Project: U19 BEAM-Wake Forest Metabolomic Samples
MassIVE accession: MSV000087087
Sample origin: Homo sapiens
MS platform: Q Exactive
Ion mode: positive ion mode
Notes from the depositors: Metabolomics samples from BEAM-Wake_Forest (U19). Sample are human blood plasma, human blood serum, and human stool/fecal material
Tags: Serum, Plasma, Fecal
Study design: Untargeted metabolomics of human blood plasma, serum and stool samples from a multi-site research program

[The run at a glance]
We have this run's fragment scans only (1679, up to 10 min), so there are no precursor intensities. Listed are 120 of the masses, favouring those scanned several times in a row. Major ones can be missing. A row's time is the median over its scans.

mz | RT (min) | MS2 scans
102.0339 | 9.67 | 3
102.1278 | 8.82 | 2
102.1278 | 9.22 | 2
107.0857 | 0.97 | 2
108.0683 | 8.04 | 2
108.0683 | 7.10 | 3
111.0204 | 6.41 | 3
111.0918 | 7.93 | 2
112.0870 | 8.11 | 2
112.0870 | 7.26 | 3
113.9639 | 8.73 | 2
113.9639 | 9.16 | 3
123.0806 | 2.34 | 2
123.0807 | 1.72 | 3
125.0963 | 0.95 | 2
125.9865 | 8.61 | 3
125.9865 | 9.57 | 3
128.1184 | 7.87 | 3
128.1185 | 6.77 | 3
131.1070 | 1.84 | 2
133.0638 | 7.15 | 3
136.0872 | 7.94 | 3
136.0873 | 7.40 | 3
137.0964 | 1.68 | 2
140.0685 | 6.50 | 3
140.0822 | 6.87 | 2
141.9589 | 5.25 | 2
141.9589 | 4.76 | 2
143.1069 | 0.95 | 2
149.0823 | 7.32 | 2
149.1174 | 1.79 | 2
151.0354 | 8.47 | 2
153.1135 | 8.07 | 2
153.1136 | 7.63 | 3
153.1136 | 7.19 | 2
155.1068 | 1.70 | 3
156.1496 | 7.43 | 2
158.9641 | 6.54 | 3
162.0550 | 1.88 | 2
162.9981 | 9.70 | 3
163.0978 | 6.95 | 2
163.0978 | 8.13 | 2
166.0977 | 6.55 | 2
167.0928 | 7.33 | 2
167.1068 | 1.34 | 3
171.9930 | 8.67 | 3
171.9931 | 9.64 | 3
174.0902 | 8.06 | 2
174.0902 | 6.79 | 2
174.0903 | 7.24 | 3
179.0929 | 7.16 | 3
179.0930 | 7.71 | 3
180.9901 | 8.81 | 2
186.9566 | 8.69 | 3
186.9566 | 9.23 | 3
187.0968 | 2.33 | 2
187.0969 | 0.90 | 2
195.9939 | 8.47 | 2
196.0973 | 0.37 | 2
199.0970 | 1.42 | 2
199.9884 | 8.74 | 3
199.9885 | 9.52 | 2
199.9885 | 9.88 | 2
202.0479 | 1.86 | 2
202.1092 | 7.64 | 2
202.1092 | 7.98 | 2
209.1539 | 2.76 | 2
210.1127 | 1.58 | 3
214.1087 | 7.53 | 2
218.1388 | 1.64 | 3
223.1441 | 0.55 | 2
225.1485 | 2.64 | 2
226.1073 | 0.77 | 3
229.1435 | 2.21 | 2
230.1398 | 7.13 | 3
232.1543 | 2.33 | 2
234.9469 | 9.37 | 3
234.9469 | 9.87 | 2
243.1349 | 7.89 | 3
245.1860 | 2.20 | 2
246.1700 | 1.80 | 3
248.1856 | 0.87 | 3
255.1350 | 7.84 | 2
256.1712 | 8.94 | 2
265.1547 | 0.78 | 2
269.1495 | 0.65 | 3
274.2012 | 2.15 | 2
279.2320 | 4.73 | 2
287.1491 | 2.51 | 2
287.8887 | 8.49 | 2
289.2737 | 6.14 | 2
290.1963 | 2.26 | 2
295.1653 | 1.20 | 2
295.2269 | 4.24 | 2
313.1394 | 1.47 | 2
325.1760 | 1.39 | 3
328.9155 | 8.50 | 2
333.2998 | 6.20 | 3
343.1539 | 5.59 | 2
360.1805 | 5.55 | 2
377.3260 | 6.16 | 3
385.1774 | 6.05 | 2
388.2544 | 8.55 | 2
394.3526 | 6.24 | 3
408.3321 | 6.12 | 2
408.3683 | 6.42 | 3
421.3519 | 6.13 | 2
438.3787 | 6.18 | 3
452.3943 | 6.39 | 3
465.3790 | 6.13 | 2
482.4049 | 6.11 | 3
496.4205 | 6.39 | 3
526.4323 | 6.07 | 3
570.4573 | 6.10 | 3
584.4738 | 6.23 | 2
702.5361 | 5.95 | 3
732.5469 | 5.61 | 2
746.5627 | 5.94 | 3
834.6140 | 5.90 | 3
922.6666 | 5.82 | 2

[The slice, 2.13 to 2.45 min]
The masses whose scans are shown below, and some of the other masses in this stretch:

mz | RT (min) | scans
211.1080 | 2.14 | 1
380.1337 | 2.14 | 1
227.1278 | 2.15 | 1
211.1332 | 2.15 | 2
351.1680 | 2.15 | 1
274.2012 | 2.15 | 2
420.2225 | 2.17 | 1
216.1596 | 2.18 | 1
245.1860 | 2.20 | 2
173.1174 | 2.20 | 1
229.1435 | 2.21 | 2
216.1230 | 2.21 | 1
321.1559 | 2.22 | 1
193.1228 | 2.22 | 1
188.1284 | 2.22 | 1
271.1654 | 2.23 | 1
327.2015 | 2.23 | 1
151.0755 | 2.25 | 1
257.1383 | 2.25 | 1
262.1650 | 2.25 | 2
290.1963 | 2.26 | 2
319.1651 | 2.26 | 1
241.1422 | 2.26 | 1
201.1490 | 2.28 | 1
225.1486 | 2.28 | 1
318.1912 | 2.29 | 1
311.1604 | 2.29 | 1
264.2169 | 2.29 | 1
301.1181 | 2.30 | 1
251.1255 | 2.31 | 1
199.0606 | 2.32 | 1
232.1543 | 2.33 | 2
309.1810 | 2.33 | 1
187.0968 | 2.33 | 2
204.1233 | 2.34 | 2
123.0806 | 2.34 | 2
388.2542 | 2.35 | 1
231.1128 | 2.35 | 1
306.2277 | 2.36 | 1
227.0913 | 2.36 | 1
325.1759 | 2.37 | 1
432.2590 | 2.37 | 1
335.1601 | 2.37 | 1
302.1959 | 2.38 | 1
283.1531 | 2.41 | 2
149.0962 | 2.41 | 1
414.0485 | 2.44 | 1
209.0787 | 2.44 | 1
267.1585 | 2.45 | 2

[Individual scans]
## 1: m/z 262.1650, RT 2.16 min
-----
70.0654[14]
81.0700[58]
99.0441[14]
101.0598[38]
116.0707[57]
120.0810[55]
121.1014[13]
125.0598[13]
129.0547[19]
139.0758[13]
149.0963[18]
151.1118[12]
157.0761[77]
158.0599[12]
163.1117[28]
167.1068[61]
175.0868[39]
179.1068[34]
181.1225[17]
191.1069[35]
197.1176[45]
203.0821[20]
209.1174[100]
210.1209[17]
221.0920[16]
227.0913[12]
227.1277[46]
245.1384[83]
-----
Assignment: Composition C12H24NO5+; not identified further.
Peak assignments:
245.1384 C12H21O5+ (NH3 lost)
227.1277 C12H19O4+ (H2O + NH3 lost)
209.1174 C12H17O3+ (2 H2O + NH3 lost)
197.1176 C11H17O3+
191.1069 C12H15O2+
181.1225 C11H17O2+
179.1068 C11H15O2+
167.1068 C10H15O2+
163.1117 C11H15O+
151.1118 C10H15O+
149.0963 C10H13O+
139.0758 C8H11O2+
129.0547 C6H9O3+
125.0598 C7H9O2+
121.1014 C9H13+
101.0598 C5H9O2+
99.0441 C5H7O2+
81.0700 C6H9+

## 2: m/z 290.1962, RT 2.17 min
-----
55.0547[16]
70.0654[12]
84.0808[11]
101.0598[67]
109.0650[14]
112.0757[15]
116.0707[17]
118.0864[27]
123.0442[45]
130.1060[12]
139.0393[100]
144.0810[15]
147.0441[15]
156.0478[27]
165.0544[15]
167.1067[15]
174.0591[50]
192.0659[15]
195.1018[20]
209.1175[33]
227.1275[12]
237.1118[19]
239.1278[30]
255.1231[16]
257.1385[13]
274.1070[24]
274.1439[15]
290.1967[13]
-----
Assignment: Tentative composition C14H28NO5+. This scan alone may not settle the call.
Peak assignments:
290.1967 precursor
227.1275 C12H19O4+
209.1175 C12H17O3+
195.1018 C11H15O3+
147.0441 C9H7O2+
144.0810 C10H10N+
139.0393 C7H7O3+
123.0442 C7H7O2+
118.0864 C5H12NO2+
116.0707 C5H10NO2+
112.0757 C6H10NO+
109.0650 C7H9O+
101.0598 C5H9O2+
84.0808 C5H10N+
70.0654 C4H8N+
55.0547 C4H7+

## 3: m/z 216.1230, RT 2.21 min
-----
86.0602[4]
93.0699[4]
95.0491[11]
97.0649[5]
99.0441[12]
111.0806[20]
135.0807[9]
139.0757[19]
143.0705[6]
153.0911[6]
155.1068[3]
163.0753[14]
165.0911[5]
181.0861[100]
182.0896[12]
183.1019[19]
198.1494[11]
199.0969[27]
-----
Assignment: Composition C10H18NO4+; not identified further.
Peak assignments:
199.0969 C10H15O4+ (NH3 lost)
181.0861 C10H13O3+ (H2O + NH3 lost)
163.0753 C10H11O2+ (2 H2O + NH3 lost)
153.0911 C9H13O2+ (CH5NO2 lost)
143.0705 C7H11O3+ (C3H7NO lost)
139.0757 C8H11O2+ (C2H7NO2 lost)
135.0807 C9H11O+
111.0806 C7H11O+
99.0441 C5H7O2+
97.0649 C6H9O+
95.0491 C6H7O+

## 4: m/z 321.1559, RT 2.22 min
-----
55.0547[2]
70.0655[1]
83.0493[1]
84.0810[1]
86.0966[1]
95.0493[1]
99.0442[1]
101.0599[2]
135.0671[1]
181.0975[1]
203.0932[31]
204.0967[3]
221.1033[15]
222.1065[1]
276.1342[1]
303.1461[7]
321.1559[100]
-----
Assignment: Tentative composition C15H21N4O4+. Another ion of the same compound would help confirm this.
Peak assignments:
321.1559 precursor
303.1461 C15H19N4O3+ (H2O lost)
221.1033 C10H13N4O2+
203.0932 C10H11N4O+
135.0671 C6H7N4+
101.0599 C5H9O2+
99.0442 C5H7O2+
55.0547 C4H7+

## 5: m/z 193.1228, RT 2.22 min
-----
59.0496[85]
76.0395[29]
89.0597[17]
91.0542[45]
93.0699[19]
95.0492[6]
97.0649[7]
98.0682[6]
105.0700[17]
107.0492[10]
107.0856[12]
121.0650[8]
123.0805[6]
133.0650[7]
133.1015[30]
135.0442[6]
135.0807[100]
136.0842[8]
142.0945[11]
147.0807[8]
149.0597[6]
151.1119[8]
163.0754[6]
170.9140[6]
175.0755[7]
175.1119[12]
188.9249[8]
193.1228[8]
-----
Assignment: Composition C12H17O2+; not identified further.
Peak assignments:
193.1228 precursor
175.1119 C12H15O+ (H2O lost)
163.0754 C10H11O2+ (C2H6 lost)
151.1119 C10H15O+ (C2H2O lost)
149.0597 C9H9O2+ (C3H8 lost)
147.0807 C10H11O+ (C2H6O lost)
135.0807 C9H11O+ (C3H6O lost)
135.0442 C8H7O2+ (C4H10 lost)
133.1015 C10H13+ (C2H4O2 lost)
133.0650 C9H9O+ (C3H8O lost)
123.0805 C8H11O+ (C4H6O lost)
121.0650 C8H9O+ (C4H8O lost)
107.0856 C8H11+ (C4H6O2 lost)
107.0492 C7H7O+ (C5H10O lost)
105.0700 C8H9+ (C4H8O2 lost)
97.0649 C6H9O+ (C6H8O lost)
95.0492 C6H7O+ (C6H10O lost)
93.0699 C7H9+
91.0542 C7H7+
59.0496 C3H7O+

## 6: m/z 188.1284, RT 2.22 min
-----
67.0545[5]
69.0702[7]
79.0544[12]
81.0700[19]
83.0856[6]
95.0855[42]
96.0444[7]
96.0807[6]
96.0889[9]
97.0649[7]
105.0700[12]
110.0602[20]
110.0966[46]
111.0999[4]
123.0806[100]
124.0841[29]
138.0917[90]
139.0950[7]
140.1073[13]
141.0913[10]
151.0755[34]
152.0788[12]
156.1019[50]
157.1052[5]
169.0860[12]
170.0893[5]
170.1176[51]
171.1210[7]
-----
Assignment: C9H18NO3+; most likely C9H17NO3 as [M+H]+. No structure assigned.
Peak assignments:
170.1176 C9H16NO2+ (H2O lost)
156.1019 C8H14NO2+ (CH4O lost)
141.0913 C8H13O2+ (CH5NO lost)
140.1073 C8H14NO+ (CH4O2 lost)
138.0917 C8H12NO+
123.0806 C8H11O+
110.0966 C7H12N+ (C2H6O3 lost)
110.0602 C6H8NO+
105.0700 C8H9+
97.0649 C6H9O+ (C3H9NO2 lost)
96.0807 C6H10N+ (C3H8O3 lost)
96.0444 C5H6NO+
95.0855 C7H11+ (C2H7NO3 lost)
83.0856 C6H11+
81.0700 C6H9+
79.0544 C6H7+
69.0702 C5H9+
67.0545 C5H7+

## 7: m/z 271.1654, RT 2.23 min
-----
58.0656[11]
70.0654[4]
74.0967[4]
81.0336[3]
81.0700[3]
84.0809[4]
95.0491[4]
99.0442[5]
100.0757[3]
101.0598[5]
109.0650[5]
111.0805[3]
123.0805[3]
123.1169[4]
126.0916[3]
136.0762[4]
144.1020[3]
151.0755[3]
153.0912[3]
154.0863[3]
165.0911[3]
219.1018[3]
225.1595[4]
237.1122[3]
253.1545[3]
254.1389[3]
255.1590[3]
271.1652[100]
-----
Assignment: Tentative composition C13H23N2O4+.
Peak assignments:
271.1652 precursor
254.1389 C13H20NO4+ (NH3 lost)
253.1545 C13H21N2O3+ (H2O lost)
225.1595 C12H21N2O2+ (CH2O2 lost)
165.0911 C10H13O2+
154.0863 C8H12NO2+
153.0912 C9H13O2+
151.0755 C9H11O2+
144.1020 C7H14NO2+
136.0762 C8H10NO+
126.0916 C7H12NO+
123.1169 C9H15+
123.0805 C8H11O+
111.0805 C7H11O+
109.0650 C7H9O+
101.0598 C5H9O2+
100.0757 C5H10NO+
99.0442 C5H7O2+
95.0491 C6H7O+
84.0809 C5H10N+
81.0700 C6H9+
81.0336 C5H5O+
74.0967 C4H12N+
70.0654 C4H8N+
58.0656 C3H8N+

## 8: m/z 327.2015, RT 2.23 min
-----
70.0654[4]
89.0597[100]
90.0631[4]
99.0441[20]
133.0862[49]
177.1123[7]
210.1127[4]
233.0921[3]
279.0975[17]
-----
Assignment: [M+H]+ of C14H30O8: heptaethylene glycol, OCCOCCOCCOCCOCCOCCOCCO. Likely class: Organooxygen compounds.
Chance of each structure for C14H30O8 [M+H]+:
heptaethylene glycol, OCCOCCOCCOCCOCCOCCOCCO, p=96%
other, p=4%
Peak assignments:
177.1123 C8H17O4+ (piece *CCOCCOCCOCCO)
133.0862 C6H13O3+ (piece *CCOCCOCCO)
99.0441 C5H7O2+
89.0597 C4H9O2+ (piece *CCOCCO)

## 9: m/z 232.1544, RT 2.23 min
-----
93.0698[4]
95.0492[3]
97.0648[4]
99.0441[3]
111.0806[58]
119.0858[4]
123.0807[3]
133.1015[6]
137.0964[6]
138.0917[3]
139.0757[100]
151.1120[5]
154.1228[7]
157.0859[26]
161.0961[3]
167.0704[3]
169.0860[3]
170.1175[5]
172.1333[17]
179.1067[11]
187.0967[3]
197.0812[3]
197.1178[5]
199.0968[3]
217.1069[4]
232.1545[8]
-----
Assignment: Composition C11H22NO4+; not identified further.
Peak assignments:
232.1545 precursor
197.1178 C11H17O3+ (H2O + NH3 lost)
179.1067 C11H15O2+ (2 H2O + NH3 lost)
172.1333 C9H18NO2+ (C2H4O2 lost)
170.1175 C9H16NO2+ (C2H6O2 lost)
157.0859 C8H13O3+ (C3H9NO lost)
154.1228 C9H16NO+ (C2H6O3 lost)
151.1120 C10H15O+
139.0757 C8H11O2+
137.0964 C9H13O+
133.1015 C10H13+
119.0858 C9H11+
111.0806 C7H11O+
93.0698 C7H9+

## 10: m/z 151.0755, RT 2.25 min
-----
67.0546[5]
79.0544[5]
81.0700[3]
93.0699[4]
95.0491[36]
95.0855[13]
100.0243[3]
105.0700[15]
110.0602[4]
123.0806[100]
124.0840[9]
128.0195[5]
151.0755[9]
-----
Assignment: Composition C9H11O2+; not identified further.
Peak assignments:
151.0755 precursor
123.0806 C8H11O+ (CO lost)
105.0700 C8H9+ (CH2O2 lost)
95.0855 C7H11+ (C2O2 lost)
95.0491 C6H7O+ (C3H4O lost)
79.0544 C6H7+ (C3H4O2 lost)
67.0546 C5H7+ (C4H4O2 lost)

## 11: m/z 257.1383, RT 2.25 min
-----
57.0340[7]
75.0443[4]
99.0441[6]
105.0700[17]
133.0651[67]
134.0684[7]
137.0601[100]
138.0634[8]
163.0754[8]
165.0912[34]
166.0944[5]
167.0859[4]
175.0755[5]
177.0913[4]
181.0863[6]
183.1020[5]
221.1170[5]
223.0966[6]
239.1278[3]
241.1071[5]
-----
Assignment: Composition C13H21O5+; not identified further.
Peak assignments:
241.1071 C12H17O5+ (CH4 lost)
223.0966 C12H15O4+
221.1170 C13H17O3+ (2 H2O lost)
183.1020 C10H15O3+ (C3H6O2 lost)
181.0863 C10H13O3+ (C3H8O2 lost)
175.0755 C11H11O2+
167.0859 C13H11+
165.0912 C10H13O2+ (C3H8O3 lost)
163.0754 C10H11O2+
137.0601 C8H9O2+
133.0651 C9H9O+
105.0700 C8H9+
99.0441 C5H7O2+
57.0340 C3H5O+

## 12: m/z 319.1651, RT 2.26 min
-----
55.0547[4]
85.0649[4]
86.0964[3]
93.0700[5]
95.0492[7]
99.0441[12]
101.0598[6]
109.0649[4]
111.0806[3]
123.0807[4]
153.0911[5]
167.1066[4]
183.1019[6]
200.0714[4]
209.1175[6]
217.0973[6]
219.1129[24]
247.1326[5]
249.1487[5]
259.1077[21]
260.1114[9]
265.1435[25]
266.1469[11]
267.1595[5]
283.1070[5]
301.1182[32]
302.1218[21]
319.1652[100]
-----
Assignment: C17H23N2O4+; most likely C17H22N2O4 as [M+H]+. No structure assigned. This scan alone may not settle the call.
Peak assignments:
319.1652 precursor
265.1435 C15H21O4+ (C2H2N2 lost)
259.1077 C14H15N2O3+ (C3H8O lost)
249.1487 C15H21O3+ (C2H2N2O lost)
247.1326 C15H19O3+ (C2H4N2O lost)
219.1129 C12H15N2O2+
217.0973 C12H13N2O2+
209.1175 C12H17O3+
200.0714 C12H10NO2+
183.1019 C10H15O3+
167.1066 C10H15O2+
153.0911 C9H13O2+
123.0807 C8H11O+
111.0806 C7H11O+
109.0649 C7H9O+
101.0598 C5H9O2+
99.0441 C5H7O2+
95.0492 C6H7O+
93.0700 C7H9+
86.0964 C5H12N+
85.0649 C5H9O+
55.0547 C4H7+

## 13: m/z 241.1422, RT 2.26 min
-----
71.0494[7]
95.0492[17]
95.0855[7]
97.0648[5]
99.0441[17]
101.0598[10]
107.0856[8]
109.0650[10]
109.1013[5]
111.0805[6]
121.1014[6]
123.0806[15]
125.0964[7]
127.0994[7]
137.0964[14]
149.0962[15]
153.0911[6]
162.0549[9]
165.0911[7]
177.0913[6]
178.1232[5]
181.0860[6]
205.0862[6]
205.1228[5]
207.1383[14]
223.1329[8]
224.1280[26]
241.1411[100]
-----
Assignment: Precursor loses H2O to 223.1329. Low-mass fragments fit 149.0962 C10H13O+, 137.0964 C9H13O+, 125.0964 C8H13O+, 123.0806 C8H11O+, 121.1014 C9H13+, 111.0805 C7H11O+, 109.1013 C8H13+, 109.0650 C7H9O+, 107.0856 C8H11+, 101.0598 C5H9O2+, 99.0441 C5H7O2+, 97.0648 C6H9O+, 95.0855 C7H11+, 95.0492 C6H7O+, 71.0494 C4H7O+.

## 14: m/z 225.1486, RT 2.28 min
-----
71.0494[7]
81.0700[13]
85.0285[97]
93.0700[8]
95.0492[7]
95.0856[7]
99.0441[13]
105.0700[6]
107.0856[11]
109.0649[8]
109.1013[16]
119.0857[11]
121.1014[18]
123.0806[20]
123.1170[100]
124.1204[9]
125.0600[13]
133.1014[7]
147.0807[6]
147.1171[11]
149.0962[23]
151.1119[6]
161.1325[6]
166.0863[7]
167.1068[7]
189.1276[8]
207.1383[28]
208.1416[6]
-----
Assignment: Composition C13H21O3+; not identified further.
Peak assignments:
207.1383 C13H19O2+ (H2O lost)
189.1276 C13H17O+ (2 H2O lost)
167.1068 C10H15O2+ (C3H6O lost)
161.1325 C12H17+ (CH2O2 + H2O lost)
151.1119 C10H15O+ (C3H6O2 lost)
149.0962 C10H13O+ (C3H8O2 lost)
147.1171 C11H15+ (C2H6O3 lost)
147.0807 C10H11O+
133.1014 C10H13+ (C3H8O3 lost)
125.0600 C7H9O2+
123.1170 C9H15+
123.0806 C8H11O+
121.1014 C9H13+
119.0857 C9H11+
109.1013 C8H13+
109.0649 C7H9O+
107.0856 C8H11+
105.0700 C8H9+
99.0441 C5H7O2+
95.0856 C7H11+
95.0492 C6H7O+
93.0700 C7H9+
85.0285 C4H5O2+
81.0700 C6H9+
71.0494 C4H7O+

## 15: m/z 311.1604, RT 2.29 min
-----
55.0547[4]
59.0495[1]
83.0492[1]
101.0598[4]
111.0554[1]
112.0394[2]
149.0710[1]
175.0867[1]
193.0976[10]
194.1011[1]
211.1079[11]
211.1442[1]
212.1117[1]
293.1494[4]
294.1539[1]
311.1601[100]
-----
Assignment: Tentative composition C15H23N2O5+.
Chance of each structure for C15H22N2O5 [M+H]+:
5-[[3-(4-carboxybutoxy)-2-pyridinyl]amino]pentanoic acid, O=C(O)CCCCNc1ncccc1OCCCCC(=O)O, p=31%
O=C(O)CCCCN(CCCCC(=O)O)c1ncccc1O (in silico), p=3%
other, p=66%
Peak assignments:
311.1601 precursor
293.1494 C15H21N2O4+ (H2O lost)
211.1442 C11H19N2O2+
211.1079 C10H15N2O3+
193.0976 C10H13N2O2+
175.0867 C10H11N2O+
149.0710 C8H9N2O+
112.0394 C5H6NO2+
111.0554 C5H7N2O+
101.0598 C5H9O2+
83.0492 C5H7O+
59.0495 C3H7O+
55.0547 C4H7+

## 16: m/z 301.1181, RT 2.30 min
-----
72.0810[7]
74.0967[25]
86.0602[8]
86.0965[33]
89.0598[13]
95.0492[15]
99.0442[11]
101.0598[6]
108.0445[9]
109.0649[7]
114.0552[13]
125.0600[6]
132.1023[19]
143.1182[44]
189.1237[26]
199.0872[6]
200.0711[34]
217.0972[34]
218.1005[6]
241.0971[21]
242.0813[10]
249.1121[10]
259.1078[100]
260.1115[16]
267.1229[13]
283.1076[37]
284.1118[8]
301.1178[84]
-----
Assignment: Composition C16H17N2O4+; not identified further. Likely class: Benzene and substituted derivatives.
Peak assignments:
301.1178 precursor
283.1076 C16H15N2O3+ (H2O lost)
259.1078 C14H15N2O3+ (C2H2O lost)
242.0813 C14H12NO3+ (C2H5NO lost)
241.0971 C14H13N2O2+ (C2H4O2 lost)
217.0972 C12H13N2O2+ (C4H4O2 lost)
200.0711 C12H10NO2+
199.0872 C12H11N2O+
125.0600 C7H9O2+
114.0552 C5H8NO2+
109.0649 C7H9O+
108.0445 C6H6NO+
101.0598 C5H9O2+
99.0442 C5H7O2+
95.0492 C6H7O+
86.0602 C4H8NO+
72.0810 C4H10N+

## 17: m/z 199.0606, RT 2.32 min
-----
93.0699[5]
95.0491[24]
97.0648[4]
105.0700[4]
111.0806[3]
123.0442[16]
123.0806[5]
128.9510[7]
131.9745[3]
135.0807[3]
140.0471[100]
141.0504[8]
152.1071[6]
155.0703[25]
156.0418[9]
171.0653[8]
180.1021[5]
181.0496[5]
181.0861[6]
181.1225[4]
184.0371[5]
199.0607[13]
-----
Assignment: C9H11O5+; most likely C9H10O5 as [M+H]+. No structure assigned. Likely class: Benzene and substituted derivatives.
Peak assignments:
199.0607 precursor
181.0496 C9H9O4+ (H2O lost)
171.0653 C8H11O4+ (CO lost)
155.0703 C8H11O3+ (CO2 lost)
140.0471 C7H8O3+•
123.0442 C7H7O2+ (C2H4O3 lost)
97.0648 C6H9O+
95.0491 C6H7O+
93.0699 C7H9+

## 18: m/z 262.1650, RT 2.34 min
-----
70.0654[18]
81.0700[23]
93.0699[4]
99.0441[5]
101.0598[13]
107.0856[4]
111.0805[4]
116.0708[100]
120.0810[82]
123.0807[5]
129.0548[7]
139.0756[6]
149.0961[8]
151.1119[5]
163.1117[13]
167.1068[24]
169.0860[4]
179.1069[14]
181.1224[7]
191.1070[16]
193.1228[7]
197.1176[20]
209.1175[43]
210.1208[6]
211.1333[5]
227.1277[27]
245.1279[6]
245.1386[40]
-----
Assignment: Composition C12H24NO5+; not identified further.
Peak assignments:
245.1386 C12H21O5+ (NH3 lost)
227.1277 C12H19O4+ (H2O + NH3 lost)
209.1175 C12H17O3+ (2 H2O + NH3 lost)
197.1176 C11H17O3+
191.1070 C12H15O2+
181.1224 C11H17O2+
179.1069 C11H15O2+
167.1068 C10H15O2+
163.1117 C11H15O+
151.1119 C10H15O+
149.0961 C10H13O+
139.0756 C8H11O2+
129.0548 C6H9O3+
123.0807 C8H11O+
111.0805 C7H11O+
101.0598 C5H9O2+
99.0441 C5H7O2+
81.0700 C6H9+

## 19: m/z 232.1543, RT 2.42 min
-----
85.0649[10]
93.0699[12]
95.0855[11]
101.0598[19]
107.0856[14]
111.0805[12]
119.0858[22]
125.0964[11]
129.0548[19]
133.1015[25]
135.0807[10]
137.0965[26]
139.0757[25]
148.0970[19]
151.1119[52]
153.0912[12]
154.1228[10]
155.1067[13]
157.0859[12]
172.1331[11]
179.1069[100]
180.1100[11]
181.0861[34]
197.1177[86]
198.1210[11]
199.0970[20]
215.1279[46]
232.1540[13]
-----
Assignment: Composition C11H22NO4+; not identified further.
Peak assignments:
232.1540 precursor
215.1279 C11H19O4+ (NH3 lost)
197.1177 C11H17O3+ (H2O + NH3 lost)
179.1069 C11H15O2+ (2 H2O + NH3 lost)
172.1331 C9H18NO2+ (C2H4O2 lost)
157.0859 C8H13O3+ (C3H9NO lost)
155.1067 C9H15O2+ (C2H7NO2 lost)
154.1228 C9H16NO+ (C2H6O3 lost)
153.0912 C9H13O2+
151.1119 C10H15O+
139.0757 C8H11O2+
137.0965 C9H13O+
135.0807 C9H11O+
133.1015 C10H13+
129.0548 C6H9O3+
125.0964 C8H13O+
119.0858 C9H11+
111.0805 C7H11O+
107.0856 C8H11+
101.0598 C5H9O2+
95.0855 C7H11+
93.0699 C7H9+
85.0649 C5H9O+

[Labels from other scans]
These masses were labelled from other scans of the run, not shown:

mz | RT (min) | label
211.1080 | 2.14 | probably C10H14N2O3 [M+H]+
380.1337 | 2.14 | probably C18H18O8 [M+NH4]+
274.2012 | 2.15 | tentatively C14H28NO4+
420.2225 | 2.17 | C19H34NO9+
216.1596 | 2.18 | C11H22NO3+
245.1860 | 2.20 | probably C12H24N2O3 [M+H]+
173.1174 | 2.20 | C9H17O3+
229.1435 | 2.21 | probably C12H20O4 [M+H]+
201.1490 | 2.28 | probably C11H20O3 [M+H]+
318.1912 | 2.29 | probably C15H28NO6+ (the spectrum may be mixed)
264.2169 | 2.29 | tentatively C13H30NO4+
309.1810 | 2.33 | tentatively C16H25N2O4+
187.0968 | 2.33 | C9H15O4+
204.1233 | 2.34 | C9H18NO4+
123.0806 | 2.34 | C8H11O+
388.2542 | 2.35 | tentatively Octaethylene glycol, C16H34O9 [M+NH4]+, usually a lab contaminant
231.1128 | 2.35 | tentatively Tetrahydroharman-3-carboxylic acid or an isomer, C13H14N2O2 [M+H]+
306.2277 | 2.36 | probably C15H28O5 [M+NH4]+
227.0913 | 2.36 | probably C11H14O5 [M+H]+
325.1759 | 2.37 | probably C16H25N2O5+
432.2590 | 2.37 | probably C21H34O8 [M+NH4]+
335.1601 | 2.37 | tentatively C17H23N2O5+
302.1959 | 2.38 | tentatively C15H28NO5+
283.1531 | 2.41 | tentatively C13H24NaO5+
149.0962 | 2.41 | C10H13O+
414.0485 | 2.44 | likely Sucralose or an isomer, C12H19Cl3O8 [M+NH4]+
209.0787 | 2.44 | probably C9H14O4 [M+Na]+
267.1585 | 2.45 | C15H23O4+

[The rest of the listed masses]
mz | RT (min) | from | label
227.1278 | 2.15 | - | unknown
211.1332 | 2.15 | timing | probably [M+H-H2O]+ of the molecule that gives 229.1435 (C12H20O4)
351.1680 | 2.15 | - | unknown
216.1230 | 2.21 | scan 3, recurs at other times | C10H18NO4+ (perhaps background, or a peak's tail)
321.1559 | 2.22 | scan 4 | tentatively C15H21N4O4+
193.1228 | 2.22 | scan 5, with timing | probably [M+H-2H2O]+ of the molecule that gives 229.1435 (C12H20O4)
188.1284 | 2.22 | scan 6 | probably C9H17NO3 [M+H]+
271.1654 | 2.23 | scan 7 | tentatively C13H23N2O4+
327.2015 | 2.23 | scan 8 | heptaethylene glycol, C14H30O8 [M+H]+, usually a lab contaminant
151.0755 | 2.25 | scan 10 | C9H11O2+
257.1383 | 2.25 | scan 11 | C13H21O5+
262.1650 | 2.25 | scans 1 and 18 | C12H24NO5+
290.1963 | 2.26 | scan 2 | tentatively C14H28NO5+
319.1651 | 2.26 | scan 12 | probably C17H22N2O4 [M+H]+
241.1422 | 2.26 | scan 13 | unknown
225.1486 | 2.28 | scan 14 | C13H21O3+
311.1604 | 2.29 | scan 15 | tentatively C15H23N2O5+
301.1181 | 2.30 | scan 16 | C16H17N2O4+
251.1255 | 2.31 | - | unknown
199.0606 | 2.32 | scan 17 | probably C9H10O5 [M+H]+
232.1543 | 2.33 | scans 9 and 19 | C11H22NO4+

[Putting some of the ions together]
- At 2.21 min, 3 masses probably come from one molecule, C12H20O4: 229.1435 [M+H]+, 211.1332 [M+H-H2O]+ and 193.1228 [M+H-2H2O]+.